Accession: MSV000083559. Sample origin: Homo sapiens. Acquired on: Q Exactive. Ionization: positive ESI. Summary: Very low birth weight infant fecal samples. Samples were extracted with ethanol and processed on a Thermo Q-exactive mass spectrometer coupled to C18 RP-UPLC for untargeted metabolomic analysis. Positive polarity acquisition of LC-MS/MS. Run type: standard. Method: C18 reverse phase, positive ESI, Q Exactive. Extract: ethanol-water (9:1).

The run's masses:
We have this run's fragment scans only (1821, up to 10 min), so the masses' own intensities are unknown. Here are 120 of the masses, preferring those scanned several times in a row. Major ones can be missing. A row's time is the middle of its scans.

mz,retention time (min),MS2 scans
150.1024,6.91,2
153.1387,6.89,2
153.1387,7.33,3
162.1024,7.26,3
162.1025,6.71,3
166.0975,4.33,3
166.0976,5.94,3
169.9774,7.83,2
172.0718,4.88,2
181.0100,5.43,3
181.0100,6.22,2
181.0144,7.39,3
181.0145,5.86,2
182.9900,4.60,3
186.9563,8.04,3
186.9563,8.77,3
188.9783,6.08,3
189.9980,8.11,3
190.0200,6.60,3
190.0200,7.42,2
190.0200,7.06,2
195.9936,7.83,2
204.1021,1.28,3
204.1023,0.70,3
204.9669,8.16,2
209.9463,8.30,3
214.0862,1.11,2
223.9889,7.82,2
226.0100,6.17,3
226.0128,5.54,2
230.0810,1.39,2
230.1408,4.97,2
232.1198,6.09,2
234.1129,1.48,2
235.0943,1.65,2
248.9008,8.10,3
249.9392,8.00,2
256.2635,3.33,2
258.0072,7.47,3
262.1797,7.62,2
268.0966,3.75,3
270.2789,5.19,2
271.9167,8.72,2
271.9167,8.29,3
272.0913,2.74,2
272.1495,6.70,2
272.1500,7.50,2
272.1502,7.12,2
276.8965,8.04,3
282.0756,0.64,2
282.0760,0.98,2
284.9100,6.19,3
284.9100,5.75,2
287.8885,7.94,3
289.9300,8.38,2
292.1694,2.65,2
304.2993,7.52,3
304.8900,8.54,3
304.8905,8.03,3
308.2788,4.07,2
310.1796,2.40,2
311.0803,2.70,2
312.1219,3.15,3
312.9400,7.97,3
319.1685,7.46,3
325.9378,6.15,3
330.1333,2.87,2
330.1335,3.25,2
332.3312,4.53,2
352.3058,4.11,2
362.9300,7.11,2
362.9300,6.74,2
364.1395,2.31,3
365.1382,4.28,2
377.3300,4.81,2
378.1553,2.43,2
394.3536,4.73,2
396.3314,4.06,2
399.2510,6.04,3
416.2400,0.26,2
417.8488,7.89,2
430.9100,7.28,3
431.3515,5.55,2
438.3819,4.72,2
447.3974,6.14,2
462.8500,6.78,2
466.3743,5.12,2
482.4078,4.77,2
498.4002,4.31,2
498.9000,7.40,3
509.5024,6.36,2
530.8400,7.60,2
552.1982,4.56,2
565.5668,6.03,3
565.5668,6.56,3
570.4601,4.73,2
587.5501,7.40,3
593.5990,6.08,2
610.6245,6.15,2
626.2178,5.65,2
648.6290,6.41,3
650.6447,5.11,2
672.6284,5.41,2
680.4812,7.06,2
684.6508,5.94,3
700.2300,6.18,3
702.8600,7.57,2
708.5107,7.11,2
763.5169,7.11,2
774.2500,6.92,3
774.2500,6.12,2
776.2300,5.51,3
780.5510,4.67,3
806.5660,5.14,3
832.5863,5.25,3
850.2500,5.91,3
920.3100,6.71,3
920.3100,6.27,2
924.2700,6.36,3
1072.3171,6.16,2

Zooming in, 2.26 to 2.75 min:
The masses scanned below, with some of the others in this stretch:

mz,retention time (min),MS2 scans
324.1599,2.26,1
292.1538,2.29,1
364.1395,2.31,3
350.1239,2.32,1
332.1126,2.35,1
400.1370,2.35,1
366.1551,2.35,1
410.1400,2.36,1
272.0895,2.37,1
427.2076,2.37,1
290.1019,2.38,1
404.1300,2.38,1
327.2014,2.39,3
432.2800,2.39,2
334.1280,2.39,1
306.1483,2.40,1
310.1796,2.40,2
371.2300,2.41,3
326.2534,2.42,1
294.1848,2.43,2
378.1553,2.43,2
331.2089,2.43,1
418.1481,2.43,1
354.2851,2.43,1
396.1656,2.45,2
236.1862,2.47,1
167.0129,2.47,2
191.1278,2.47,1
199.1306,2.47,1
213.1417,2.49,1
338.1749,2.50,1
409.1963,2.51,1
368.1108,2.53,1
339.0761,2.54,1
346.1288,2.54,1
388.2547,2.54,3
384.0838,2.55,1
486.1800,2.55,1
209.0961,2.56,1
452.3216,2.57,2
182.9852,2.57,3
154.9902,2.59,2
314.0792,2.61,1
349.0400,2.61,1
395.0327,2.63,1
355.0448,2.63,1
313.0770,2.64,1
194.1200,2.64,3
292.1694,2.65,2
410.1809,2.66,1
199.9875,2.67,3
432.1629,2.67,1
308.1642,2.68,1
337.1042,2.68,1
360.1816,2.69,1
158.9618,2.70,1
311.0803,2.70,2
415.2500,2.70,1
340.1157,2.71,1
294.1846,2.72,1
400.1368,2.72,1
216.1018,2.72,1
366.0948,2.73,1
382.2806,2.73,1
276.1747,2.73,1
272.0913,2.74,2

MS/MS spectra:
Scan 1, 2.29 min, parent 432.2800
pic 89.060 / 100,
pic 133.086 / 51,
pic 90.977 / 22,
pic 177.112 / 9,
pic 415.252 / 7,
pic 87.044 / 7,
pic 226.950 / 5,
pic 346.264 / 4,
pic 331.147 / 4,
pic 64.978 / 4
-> [M+NH4]+ of C18H38O10, probably Nonaethylene glycol, OCCOCCOCCOCCOCCOCCOCCOCCOCCO. Confidence 0.85. Class: Organooxygen compounds.
Annotated peaks:
87.044 C4H7O2+
89.060 C4H9O2+
133.086 C6H13O3+
177.112 C8H17O4+
415.252 C18H39O10+ (NH3 lost)
Chance of each structure for C18H38O10 [M+NH4]+:
Nonaethylene glycol, OCCOCCOCCOCCOCCOCCOCCOCCOCCO, p=0.85
something else, p=0.15

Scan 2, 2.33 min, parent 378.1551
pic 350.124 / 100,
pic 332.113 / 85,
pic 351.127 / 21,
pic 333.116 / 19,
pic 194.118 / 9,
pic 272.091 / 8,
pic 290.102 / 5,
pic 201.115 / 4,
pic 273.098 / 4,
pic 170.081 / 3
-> Best ion formula, uncertain: C19H24NO7+. Confidence 0.75.
Annotated peaks:
194.118 C11H16NO2+ (C8H8O5 lost)
272.091 C15H14NO4+ (C4H10O3 lost)
290.102 C15H16NO5+ (C4H8O2 lost)
332.113 C17H18NO6+ (C2H6O lost)
350.124 C17H20NO7+ (C2H4 lost)

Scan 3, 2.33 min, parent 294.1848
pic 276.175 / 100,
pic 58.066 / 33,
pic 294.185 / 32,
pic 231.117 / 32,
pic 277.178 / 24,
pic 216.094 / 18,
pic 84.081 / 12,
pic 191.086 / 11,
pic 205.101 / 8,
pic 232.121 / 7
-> [M+H]+ of C20H23NO, probably E-10-Hydroxyamitriptyline, CN(C)CCC=C1c2ccccc2CC(O)c2ccccc21. Confidence 0.73. Class: Dibenzocycloheptenes.
Annotated peaks:
58.066 C3H8N+ dimethyliminium
84.081 C5H10N+
191.086 C15H11+ (C5H13NO lost)
205.101 C16H13+ (C4H11NO lost)
231.117 C18H15+
276.175 C20H22N+ (H2O lost)
294.185 C20H24NO+ (precursor)
Chance of each structure for C20H23NO [M+H]+:
E-10-Hydroxyamitriptyline, CN(C)CCC=C1c2ccccc2CC(O)c2ccccc21, p=0.73
CN(C)CCCC1(O)c2ccccc2C=Cc2ccccc21, p=0.05
something else, p=0.22

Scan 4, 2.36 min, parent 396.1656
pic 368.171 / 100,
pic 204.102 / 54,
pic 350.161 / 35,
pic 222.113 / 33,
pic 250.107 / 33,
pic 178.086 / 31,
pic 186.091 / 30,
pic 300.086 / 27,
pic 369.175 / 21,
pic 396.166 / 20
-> Ion C19H26NO8+, likely [M+H]+ of C19H25NO8; structure open. Confidence 0.89.
Annotated peaks:
178.086 C10H12NO2+
186.091 C12H12NO+
204.102 C12H14NO2+ (C7H12O6 lost)
222.113 C12H16NO3+ (C7H10O5 lost)
250.107 C13H16NO4+ (C6H10O4 lost)
300.086 C16H14NO5+
350.161 C18H24NO6+ (CH2O2 lost)
368.171 C18H26NO7+ (CO lost)
396.166 C19H26NO8+ (precursor)

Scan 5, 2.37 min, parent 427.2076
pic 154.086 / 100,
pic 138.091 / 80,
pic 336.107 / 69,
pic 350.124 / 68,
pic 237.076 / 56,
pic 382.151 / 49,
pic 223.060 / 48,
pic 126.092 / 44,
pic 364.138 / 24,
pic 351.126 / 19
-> Losses from the precursor: C2H7N to 382.151.

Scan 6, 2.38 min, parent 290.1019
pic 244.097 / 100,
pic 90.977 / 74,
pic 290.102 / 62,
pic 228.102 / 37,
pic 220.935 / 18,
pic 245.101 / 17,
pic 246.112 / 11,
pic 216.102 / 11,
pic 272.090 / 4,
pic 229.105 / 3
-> Losses from the precursor: CO2 to 246.112, CH2O2 to 244.097, C2H2O3 to 216.102.

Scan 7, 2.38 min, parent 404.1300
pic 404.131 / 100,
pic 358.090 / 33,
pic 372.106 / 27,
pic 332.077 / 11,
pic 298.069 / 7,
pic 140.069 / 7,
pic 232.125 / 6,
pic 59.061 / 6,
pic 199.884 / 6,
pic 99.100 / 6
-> Losses from the precursor: CH4O to 372.106, C2H6O to 358.090. By mass alone: 59.061 C2H7N2+.

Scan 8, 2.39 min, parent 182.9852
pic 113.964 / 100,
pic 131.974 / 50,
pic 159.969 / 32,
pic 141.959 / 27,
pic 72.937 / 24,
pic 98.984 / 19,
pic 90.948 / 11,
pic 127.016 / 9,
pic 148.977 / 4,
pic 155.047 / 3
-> Reads as inorganic or metal-containing ion. Confidence 0.80.

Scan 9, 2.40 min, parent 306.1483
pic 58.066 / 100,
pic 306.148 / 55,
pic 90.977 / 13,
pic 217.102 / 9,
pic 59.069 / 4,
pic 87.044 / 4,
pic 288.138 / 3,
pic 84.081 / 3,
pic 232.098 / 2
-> Best ion formula, uncertain: C20H20NO2+. Confidence 0.57.
Annotated peaks:
58.066 C3H8N+
217.102 C17H13+ (C3H7NO2 lost)
306.148 C20H20NO2+ (precursor)

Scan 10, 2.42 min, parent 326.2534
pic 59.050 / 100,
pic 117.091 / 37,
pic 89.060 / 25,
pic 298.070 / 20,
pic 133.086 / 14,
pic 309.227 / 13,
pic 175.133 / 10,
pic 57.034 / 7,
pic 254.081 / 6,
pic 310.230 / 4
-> Tentatively PPG (5), CC(O)COC(C)COC(C)COC(C)COC(C)CO (C15H32O6, [M+NH4]+). Confidence 0.68. Class: Organooxygen compounds.
Annotated peaks:
57.034 C3H5O+
59.050 C3H7O+
89.060 C4H9O2+
117.091 C6H13O2+
133.086 C6H13O3+
175.133 C9H19O3+
309.227 C15H33O6+ (NH3 lost)
Chance of each structure for C15H32O6 [M+NH4]+:
PPG (5), CC(O)COC(C)COC(C)COC(C)COC(C)CO, p=0.68
OCCCOCCCOCCCOCCCOCCCO, p=0.09
CC(O)COCC(C)OC(C)COCC(C)OC(C)CO, p=0.03
something else, p=0.20

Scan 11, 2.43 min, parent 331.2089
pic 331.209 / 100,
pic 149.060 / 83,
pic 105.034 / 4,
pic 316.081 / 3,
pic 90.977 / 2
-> Appears at about the same time as scan 10, and the two masses fit one molecule, C15H32O6, as [M+NH4]+ there and [M+Na]+ here. That would make the ion C15H32NaO6+.

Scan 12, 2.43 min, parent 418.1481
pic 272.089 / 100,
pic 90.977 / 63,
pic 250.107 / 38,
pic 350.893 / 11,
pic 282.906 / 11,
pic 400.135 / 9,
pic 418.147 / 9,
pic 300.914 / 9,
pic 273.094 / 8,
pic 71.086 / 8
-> Comes out with scan 4, and the two masses fit one molecule, C19H25NO8, as [M+H]+ there and [M+Na]+ here. So this ion is probably C19H25NNaO8+.
Annotated peaks:
71.086 C5H11+
272.089 C13H15NNaO4+ (C6H10O4 lost)
400.135 C19H23NNaO7+ (H2O lost)
418.147 C19H25NNaO8+ (precursor)

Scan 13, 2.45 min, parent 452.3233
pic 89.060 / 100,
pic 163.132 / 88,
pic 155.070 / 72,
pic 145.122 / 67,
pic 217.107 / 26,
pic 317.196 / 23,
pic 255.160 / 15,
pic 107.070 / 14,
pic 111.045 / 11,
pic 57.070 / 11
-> Tentatively Bis[2-(2-butoxyethoxy)ethyl] hexandioate, CCCCOCCOCCOC(=O)CCCCC(=O)OCCOCCOCCCC (C22H42O8, [M+NH4]+). Confidence 0.70.
Annotated peaks:
57.070 C4H9+
89.060 C4H9O2+
107.070 C4H11O3+
111.045 C6H7O2+
145.122 C8H17O2+
155.070 C8H11O3+
163.132 C8H19O3+
217.107 C10H17O5+
Chance of each structure for C22H42O8 [M+NH4]+:
Bis[2-(2-butoxyethoxy)ethyl] hexandioate, CCCCOCCOCCOC(=O)CCCCC(=O)OCCOCCOCCCC, p=0.70
bis[2-(2-butoxyethoxy)ethyl] 2-propylpropanedioate, CCCCOCCOCCOC(=O)C(CCC)C(=O)OCCOCCOCCCC, p=0.03
something else, p=0.27

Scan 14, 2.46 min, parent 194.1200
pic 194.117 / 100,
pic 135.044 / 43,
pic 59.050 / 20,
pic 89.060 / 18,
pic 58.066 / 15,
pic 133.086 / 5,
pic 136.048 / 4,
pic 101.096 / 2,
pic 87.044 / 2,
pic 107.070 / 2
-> Ion C11H16NO2+, likely [M+H]+ of C11H15NO2; structure open. Confidence 0.80.
Annotated peaks:
58.066 C3H8N+ (C8H8O2 lost)
59.050 C3H7O+ (C8H9NO lost)
87.044 C4H7O2+ (C7H9N lost)
101.096 C6H13O+ (C5H3NO lost)
135.044 C8H7O2+ (C3H9N lost)
194.117 C11H16NO2+ (precursor)
Chance of each structure for C11H15NO2 [M+H]+:
Butyl 4-aminobenzoate, CCCCOC(=O)c1ccc(N)cc1, p=0.20
pentyl pyridine-4-carboxylate, CCCCCOC(=O)c1ccncc1, p=0.04
something else, p=0.76

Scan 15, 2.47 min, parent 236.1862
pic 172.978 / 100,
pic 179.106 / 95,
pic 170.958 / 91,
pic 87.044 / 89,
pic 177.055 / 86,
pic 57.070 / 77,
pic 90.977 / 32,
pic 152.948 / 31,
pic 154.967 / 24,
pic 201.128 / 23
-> By mass alone: 57.070 C4H9+.

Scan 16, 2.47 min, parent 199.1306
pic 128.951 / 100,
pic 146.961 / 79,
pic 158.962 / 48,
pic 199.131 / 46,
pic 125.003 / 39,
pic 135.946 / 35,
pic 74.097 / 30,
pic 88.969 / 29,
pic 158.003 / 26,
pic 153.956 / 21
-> By mass alone: 74.097 C4H12N+.

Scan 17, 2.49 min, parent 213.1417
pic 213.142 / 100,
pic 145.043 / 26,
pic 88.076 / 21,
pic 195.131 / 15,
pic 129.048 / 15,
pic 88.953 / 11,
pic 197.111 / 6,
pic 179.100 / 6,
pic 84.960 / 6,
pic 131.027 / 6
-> Losses from the precursor: H2O to 195.131.

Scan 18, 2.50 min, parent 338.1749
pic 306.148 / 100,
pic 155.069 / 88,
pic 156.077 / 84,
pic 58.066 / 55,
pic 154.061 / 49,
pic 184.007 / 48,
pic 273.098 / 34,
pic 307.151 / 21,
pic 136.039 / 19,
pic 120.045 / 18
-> Losses from the precursor: CH4O to 306.148. By mass alone: 58.066 C3H8N+.

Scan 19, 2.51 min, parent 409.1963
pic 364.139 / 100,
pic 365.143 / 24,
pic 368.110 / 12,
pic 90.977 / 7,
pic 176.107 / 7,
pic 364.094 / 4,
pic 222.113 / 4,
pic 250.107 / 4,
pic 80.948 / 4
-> Losses from the precursor: C2H7N to 364.139.

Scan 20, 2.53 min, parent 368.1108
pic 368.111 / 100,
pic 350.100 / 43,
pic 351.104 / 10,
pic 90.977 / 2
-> Best ion formula, uncertain: C18H19NNaO6+. Confidence 0.51.
Annotated peaks:
350.100 C18H17NNaO5+ (H2O lost)
368.111 C18H19NNaO6+ (precursor)

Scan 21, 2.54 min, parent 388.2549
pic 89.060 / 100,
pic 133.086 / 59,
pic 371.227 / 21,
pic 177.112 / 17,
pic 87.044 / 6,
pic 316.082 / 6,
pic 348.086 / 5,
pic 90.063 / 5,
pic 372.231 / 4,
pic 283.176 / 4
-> [M+NH4]+ of C16H34O9, probably Octaethylene glycol, OCCOCCOCCOCCOCCOCCOCCOCCO. Confidence 0.89. Class: Organooxygen compounds.
Annotated peaks:
87.044 C4H7O2+
89.060 C4H9O2+
133.086 C6H13O3+
177.112 C8H17O4+
283.176 C12H27O7+ (C4H11NO2 lost)
371.227 C16H35O9+ (NH3 lost)
Chance of each structure for C16H34O9 [M+NH4]+:
Octaethylene glycol, OCCOCCOCCOCCOCCOCCOCCOCCO, p=0.89
something else, p=0.11

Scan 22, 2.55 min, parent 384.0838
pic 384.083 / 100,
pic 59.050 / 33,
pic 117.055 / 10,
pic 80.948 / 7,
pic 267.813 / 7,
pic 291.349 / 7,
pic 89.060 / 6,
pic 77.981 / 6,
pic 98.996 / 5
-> Ion C18H19KNO6+, likely [M+K]+ of C18H19NO6; structure open. This ion alone may not settle the call. Confidence 0.84.
Annotated peaks:
59.050 C3H7O+
89.060 C4H9O2+
117.055 C5H9O3+
384.083 C18H19KNO6+ (precursor)

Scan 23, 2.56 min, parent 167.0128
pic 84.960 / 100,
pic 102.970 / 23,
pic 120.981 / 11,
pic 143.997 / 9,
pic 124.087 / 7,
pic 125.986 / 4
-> Reads as inorganic or metal-containing ion. Confidence 0.80.

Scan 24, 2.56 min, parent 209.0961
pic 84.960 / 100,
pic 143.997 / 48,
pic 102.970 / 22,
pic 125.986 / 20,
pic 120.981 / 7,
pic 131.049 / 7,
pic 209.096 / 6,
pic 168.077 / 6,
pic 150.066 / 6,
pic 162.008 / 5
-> Probably not a sample metabolite as such: calcium adduct ion, CaC9H17N2O+. Confidence 0.62.

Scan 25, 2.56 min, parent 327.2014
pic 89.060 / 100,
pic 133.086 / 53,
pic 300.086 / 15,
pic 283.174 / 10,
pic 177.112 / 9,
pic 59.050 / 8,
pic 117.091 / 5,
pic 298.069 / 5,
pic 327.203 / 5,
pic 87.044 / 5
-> [M+H]+ of C14H30O8, probably heptaethylene glycol, OCCOCCOCCOCCOCCOCCOCCO. Confidence 0.78. Class: Organooxygen compounds.
Annotated peaks:
59.050 C3H7O+
87.044 C4H7O2+
89.060 C4H9O2+
117.091 C6H13O2+
133.086 C6H13O3+ (C8H18O5 lost)
177.112 C8H17O4+ (C6H14O4 lost)
283.174 C12H27O7+ (C2H4O lost)
327.203 C14H31O8+ (precursor)
Chance of each structure for C14H30O8 [M+H]+:
heptaethylene glycol, OCCOCCOCCOCCOCCOCCOCCO, p=0.78
something else, p=0.22

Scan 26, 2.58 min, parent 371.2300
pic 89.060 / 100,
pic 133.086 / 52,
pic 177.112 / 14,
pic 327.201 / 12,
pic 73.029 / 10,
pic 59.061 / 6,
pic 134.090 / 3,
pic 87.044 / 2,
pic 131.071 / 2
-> Tentatively Octaethylene glycol, OCCOCCOCCOCCOCCOCCOCCOCCO (C16H34O9, [M+H]+). Confidence 0.65.
Annotated peaks:
73.029 C3H5O2+
89.060 C4H9O2+
133.086 C6H13O3+
177.112 C8H17O4+ (C8H18O5 lost)
327.201 C14H31O8+ (C2H4O lost)
Chance of each structure for C16H34O9 [M+H]+:
Octaethylene glycol, OCCOCCOCCOCCOCCOCCOCCOCCO, p=0.65
something else, p=0.35

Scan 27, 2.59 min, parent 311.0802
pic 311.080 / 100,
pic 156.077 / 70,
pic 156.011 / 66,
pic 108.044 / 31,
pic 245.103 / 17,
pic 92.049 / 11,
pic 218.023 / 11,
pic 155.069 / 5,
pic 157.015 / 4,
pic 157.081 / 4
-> Neutral formula C12H14N4O4S ([M+H]+); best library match Sulfadimethoxine, SMILES COc1cc(NS(=O)(=O)c2ccc(N)cc2)nc(OC)n1. Alternative with the same formula: Sulfadoxine (COc1ncnc(NS(=O)(=O)c2ccc(N)cc2)c1OC). Class: Benzenoids > Benzene and substituted derivatives.
Annotated peaks:
92.049 C6H6N+
108.044 C6H6NO+
156.011 C6H6NO2S+ (C6H9N3O2 lost)
156.077 C6H10N3O2+ (C6H5NO2S lost)
218.023 C6H8N3O4S+ (C6H7N lost)
245.103 C12H13N4O2+ (H2O2S lost)
311.080 C12H15N4O4S+ (precursor)

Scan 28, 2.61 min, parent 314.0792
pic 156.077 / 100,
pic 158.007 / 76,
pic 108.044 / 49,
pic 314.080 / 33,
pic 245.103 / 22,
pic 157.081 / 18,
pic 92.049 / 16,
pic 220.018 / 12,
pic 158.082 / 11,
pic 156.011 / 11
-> By mass alone: 92.049 C6H6N+.

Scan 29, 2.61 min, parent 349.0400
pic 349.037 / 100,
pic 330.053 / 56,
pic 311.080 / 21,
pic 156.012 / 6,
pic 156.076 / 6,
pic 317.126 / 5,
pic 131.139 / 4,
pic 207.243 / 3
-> Best ion formula, uncertain: C12H14KN4O4S+. A better scan would help confirm this.

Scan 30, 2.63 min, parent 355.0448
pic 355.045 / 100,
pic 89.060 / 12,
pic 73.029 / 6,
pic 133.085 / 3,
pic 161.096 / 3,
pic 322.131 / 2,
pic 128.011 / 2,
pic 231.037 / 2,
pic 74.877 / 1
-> Elutes with scan 27, and the two masses fit one molecule, C12H14N4O4S, as [M+H]+ there and [M+2Na-H]+ here. Going by this scan only: Tentative formulas, best first: C10H17N2O8P2+, score 0.14. By mass alone: 89.060 C4H9O2+, 73.029 C3H5O2+. Commonly read as 89.060 (polyethylene glycol unit), though other structures fit.

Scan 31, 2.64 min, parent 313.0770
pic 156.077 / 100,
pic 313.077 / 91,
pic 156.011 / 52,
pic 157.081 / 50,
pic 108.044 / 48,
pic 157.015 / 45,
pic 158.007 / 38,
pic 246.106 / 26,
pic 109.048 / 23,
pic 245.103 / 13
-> Unknown.

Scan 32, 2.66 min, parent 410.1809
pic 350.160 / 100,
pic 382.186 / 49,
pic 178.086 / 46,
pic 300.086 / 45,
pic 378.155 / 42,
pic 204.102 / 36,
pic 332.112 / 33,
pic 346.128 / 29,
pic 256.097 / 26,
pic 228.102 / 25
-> Ion C20H28NO8+, likely [M+H]+ of C20H27NO8; structure open. Confidence 0.85.
Annotated peaks:
178.086 C10H12NO2+
204.102 C12H14NO2+
228.102 C14H14NO2+ (C6H14O6 lost)
332.112 C17H18NO6+
346.128 C18H20NO6+
350.160 C18H24NO6+ (C2H4O2 lost)
378.155 C19H24NO7+ (CH4O lost)
382.186 C19H28NO7+ (CO lost)

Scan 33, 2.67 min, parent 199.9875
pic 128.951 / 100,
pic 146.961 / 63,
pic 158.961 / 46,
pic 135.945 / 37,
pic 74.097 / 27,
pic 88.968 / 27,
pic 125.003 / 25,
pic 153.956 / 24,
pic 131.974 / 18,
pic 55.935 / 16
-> Reads as inorganic or metal-containing ion. Confidence 0.80.

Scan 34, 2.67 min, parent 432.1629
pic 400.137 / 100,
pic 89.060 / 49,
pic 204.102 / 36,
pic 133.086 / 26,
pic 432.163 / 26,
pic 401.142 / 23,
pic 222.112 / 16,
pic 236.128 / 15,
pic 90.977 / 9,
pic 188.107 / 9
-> Elutes with scan 32, and together they fit one molecule, C20H27NO8, as [M+H]+ there and [M+Na]+ here. The ion is then C20H27NNaO8+.
Annotated peaks:
89.060 C4H9O2+
133.086 C6H13O3+
188.107 C12H14NO+
204.102 C12H14NO2+
400.137 C19H23NNaO7+ (CH4O lost)
432.163 C20H27NNaO8+ (precursor)

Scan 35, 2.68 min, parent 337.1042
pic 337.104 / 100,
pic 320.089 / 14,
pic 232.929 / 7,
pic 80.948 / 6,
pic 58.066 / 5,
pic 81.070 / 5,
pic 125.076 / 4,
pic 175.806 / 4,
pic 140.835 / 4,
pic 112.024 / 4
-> Best ion formula, uncertain: C18H18NaO5+. A better scan would help confirm this.

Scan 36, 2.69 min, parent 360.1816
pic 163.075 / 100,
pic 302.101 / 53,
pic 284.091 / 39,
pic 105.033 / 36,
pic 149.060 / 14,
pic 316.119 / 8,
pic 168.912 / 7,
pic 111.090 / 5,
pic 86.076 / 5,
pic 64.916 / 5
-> Best ion formula, uncertain: C20H26NO5+. Confidence 0.88.
Annotated peaks:
105.033 C7H5O+
149.060 C9H9O2+
163.075 C10H11O2+ (C10H15NO3 lost)
302.101 C16H16NO5+ (C4H10 lost)
316.119 C17H18NO5+ (C3H8 lost)
Chance of each structure for C20H22O5 [M+NH4]+:
Di(propylene glycol) dibenzoate, CC(COCC(C)OC(=O)c1ccccc1)OC(=O)c1ccccc1, p=0.20
something else, p=0.80

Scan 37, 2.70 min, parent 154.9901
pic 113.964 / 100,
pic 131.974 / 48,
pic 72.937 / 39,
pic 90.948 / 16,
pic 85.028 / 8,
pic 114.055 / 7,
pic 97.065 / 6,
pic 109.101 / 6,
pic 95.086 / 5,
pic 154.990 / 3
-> Reads as inorganic or metal-containing ion. Confidence 0.80.

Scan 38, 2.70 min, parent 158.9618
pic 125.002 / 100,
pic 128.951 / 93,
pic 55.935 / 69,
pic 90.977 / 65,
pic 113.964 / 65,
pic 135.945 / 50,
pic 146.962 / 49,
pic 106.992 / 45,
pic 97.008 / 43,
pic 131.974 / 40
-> Reads as salt cluster ion. Confidence 0.80.

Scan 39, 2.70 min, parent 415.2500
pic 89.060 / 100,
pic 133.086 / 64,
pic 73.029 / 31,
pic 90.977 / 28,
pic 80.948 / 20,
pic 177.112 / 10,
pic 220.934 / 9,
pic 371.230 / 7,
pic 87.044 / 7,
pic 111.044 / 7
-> Best ion formula, uncertain: C18H39O10+. A better scan would help confirm this. Confidence 0.50.
Annotated peaks:
73.029 C3H5O2+
87.044 C4H7O2+
89.060 C4H9O2+
111.044 C6H7O2+
133.086 C6H13O3+
177.112 C8H17O4+
371.230 C16H35O9+ (C2H4O lost)
Chance of each structure for C18H38O10 [M+H]+:
Nonaethylene glycol, OCCOCCOCCOCCOCCOCCOCCOCCOCCO, p=0.43
something else, p=0.57

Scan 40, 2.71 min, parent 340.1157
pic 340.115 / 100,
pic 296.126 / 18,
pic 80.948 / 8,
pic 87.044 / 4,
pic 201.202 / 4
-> Ion C17H19NNaO5+, likely [M+Na]+ of C17H19NO5; structure open. This ion alone may not settle the call. Confidence 0.82.
Annotated peaks:
87.044 C4H7O2+
296.126 C16H19NNaO3+ (CO2 lost)
340.115 C17H19NNaO5+ (precursor)

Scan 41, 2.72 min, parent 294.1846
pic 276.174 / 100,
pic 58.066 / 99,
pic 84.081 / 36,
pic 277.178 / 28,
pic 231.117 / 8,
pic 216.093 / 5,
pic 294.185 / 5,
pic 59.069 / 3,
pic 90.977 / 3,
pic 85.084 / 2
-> Tentatively E-10-Hydroxyamitriptyline, CN(C)CCC=C1c2ccccc2CC(O)c2ccccc21 (C20H23NO, [M+H]+). Confidence 0.70. Class: Dibenzocycloheptenes.
Annotated peaks:
58.066 C3H8N+
84.081 C5H10N+
231.117 C18H15+
276.174 C20H22N+ (H2O lost)
294.185 C20H24NO+ (precursor)
Chance of each structure for C20H23NO [M+H]+:
E-10-Hydroxyamitriptyline, CN(C)CCC=C1c2ccccc2CC(O)c2ccccc21, p=0.70
CN(C)CCCC1(O)c2ccccc2C=Cc2ccccc21, p=0.07
something else, p=0.23

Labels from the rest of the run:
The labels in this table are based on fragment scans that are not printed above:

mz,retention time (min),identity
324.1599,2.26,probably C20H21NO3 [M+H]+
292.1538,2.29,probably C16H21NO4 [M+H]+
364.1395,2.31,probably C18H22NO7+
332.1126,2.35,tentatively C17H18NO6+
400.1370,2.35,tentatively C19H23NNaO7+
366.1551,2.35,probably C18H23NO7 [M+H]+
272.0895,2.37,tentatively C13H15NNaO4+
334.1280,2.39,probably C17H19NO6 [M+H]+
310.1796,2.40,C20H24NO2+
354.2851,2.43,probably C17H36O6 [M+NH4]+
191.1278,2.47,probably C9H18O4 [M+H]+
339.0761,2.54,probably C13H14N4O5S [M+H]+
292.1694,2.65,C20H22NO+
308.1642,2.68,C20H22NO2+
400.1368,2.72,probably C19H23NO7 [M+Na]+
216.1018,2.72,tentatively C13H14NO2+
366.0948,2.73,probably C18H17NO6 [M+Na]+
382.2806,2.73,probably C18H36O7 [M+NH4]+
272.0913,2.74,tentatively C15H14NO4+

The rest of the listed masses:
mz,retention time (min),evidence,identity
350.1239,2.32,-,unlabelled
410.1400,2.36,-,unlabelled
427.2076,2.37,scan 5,unlabelled
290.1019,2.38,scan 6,unlabelled
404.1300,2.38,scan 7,unlabelled
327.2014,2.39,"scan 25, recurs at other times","likely heptaethylene glycol, C14H30O8 [M+H]+, usually a lab contaminant (perhaps background, or a peak's tail)"
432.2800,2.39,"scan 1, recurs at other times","likely Nonaethylene glycol, C18H38O10 [M+NH4]+, usually a lab contaminant (perhaps background, or a peak's tail)"
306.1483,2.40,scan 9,tentatively C20H20NO2+
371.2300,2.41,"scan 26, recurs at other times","tentatively Octaethylene glycol, C16H34O9 [M+H]+, usually a lab contaminant (perhaps background, or a peak's tail)"
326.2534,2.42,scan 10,"tentatively PPG (5), C15H32O6 [M+NH4]+, usually a lab contaminant"
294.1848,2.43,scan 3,"likely E-10-Hydroxyamitriptyline, C20H23NO [M+H]+"
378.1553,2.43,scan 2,tentatively C19H24NO7+
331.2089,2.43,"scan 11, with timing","probably [M+Na]+ of the molecule that gives 326.2534 (tentatively PPG (5)), usually a lab contaminant"
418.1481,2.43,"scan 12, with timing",probably [M+Na]+ of the molecule that gives 396.1656 (C19H25NO8)
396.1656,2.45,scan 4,probably C19H25NO8 [M+H]+
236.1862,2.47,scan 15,unlabelled
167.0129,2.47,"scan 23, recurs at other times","probably an inorganic or metal-containing ion (perhaps background, or a peak's tail)"
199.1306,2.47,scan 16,unlabelled
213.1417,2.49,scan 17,unlabelled
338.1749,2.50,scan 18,unlabelled
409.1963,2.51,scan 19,unlabelled
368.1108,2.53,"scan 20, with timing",probably [M+Na]+ of the molecule that gives 384.0838 (C18H19NO6)
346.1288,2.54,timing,probably [M+H]+ of the molecule that gives 384.0838 (C18H19NO6)
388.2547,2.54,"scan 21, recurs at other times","likely Octaethylene glycol, C16H34O9 [M+NH4]+, usually a lab contaminant (perhaps background, or a peak's tail)"
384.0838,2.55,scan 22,probably C18H19NO6 [M+K]+
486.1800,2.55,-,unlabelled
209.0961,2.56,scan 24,probably a calcium adduct ion
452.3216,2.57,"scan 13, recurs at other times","tentatively Bis[2-(2-butoxyethoxy)ethyl] hexandioate, C22H42O8 [M+NH4]+, usually a lab contaminant (perhaps background, or a peak's tail)"
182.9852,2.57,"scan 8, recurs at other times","probably an inorganic or metal-containing ion (perhaps background, or a peak's tail)"
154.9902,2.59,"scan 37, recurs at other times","probably an inorganic or metal-containing ion (perhaps background, or a peak's tail)"
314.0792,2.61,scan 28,unlabelled
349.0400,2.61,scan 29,tentatively C12H14KN4O4S+
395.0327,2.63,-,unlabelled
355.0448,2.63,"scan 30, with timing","probably [M+2Na-H]+ of the molecule that gives 311.0803 (putatively Sulfadimethoxine or an isomer), often an added standard"
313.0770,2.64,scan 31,unlabelled
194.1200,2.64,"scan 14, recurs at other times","probably C11H15NO2 [M+H]+ (perhaps background, or a peak's tail)"
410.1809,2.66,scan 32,probably C20H27NO8 [M+H]+
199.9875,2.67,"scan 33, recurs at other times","probably an inorganic or metal-containing ion (perhaps background, or a peak's tail)"
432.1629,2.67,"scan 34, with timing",probably [M+Na]+ of the molecule that gives 410.1809 (C20H27NO8)
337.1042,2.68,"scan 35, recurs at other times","tentatively C18H18NaO5+ (perhaps background, or a peak's tail)"
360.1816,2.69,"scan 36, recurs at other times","tentatively C20H26NO5+ (perhaps background, or a peak's tail)"
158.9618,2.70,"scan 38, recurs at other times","probably a salt cluster ion (perhaps background, or a peak's tail)"
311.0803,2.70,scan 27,"putatively Sulfadimethoxine or an isomer, C12H14N4O4S [M+H]+, often an added standard"
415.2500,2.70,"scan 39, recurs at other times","tentatively C18H39O10+ (perhaps background, or a peak's tail)"
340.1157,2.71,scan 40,probably C17H19NO5 [M+Na]+
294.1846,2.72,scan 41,"tentatively E-10-Hydroxyamitriptyline, C20H23NO [M+H]+"
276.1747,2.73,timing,probably [M+H-H2O]+ of the molecule that gives 294.1846 (tentatively E-10-Hydroxyamitriptyline)

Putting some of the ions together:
- At 2.42 min, 2 masses probably come from one molecule, tentatively PPG (5) (C15H32O6), usually a lab contaminant: 326.2534 [M+NH4]+ and 331.2089 [M+Na]+.
- At 2.45 min, 2 masses probably come from one molecule, C19H25NO8: 396.1656 [M+H]+ and 418.1481 [M+Na]+.
- At 2.55 min, 3 masses probably come from one molecule, C18H19NO6: 384.0838 [M+K]+, 346.1288 [M+H]+ and 368.1108 [M+Na]+.
- At 2.66 min, 2 masses probably come from one molecule, C20H27NO8: 410.1809 [M+H]+ and 432.1629 [M+Na]+.
- At 2.70 min, 2 masses probably come from one molecule, putatively Sulfadimethoxine or an isomer (C12H14N4O4S), often an added standard: 311.0803 [M+H]+ and 355.0448 [M+2Na-H]+.
- At 2.72 min, 2 masses probably come from one molecule, tentatively E-10-Hydroxyamitriptyline (C20H23NO): 294.1846 [M+H]+ and 276.1747 [M+H-H2O]+.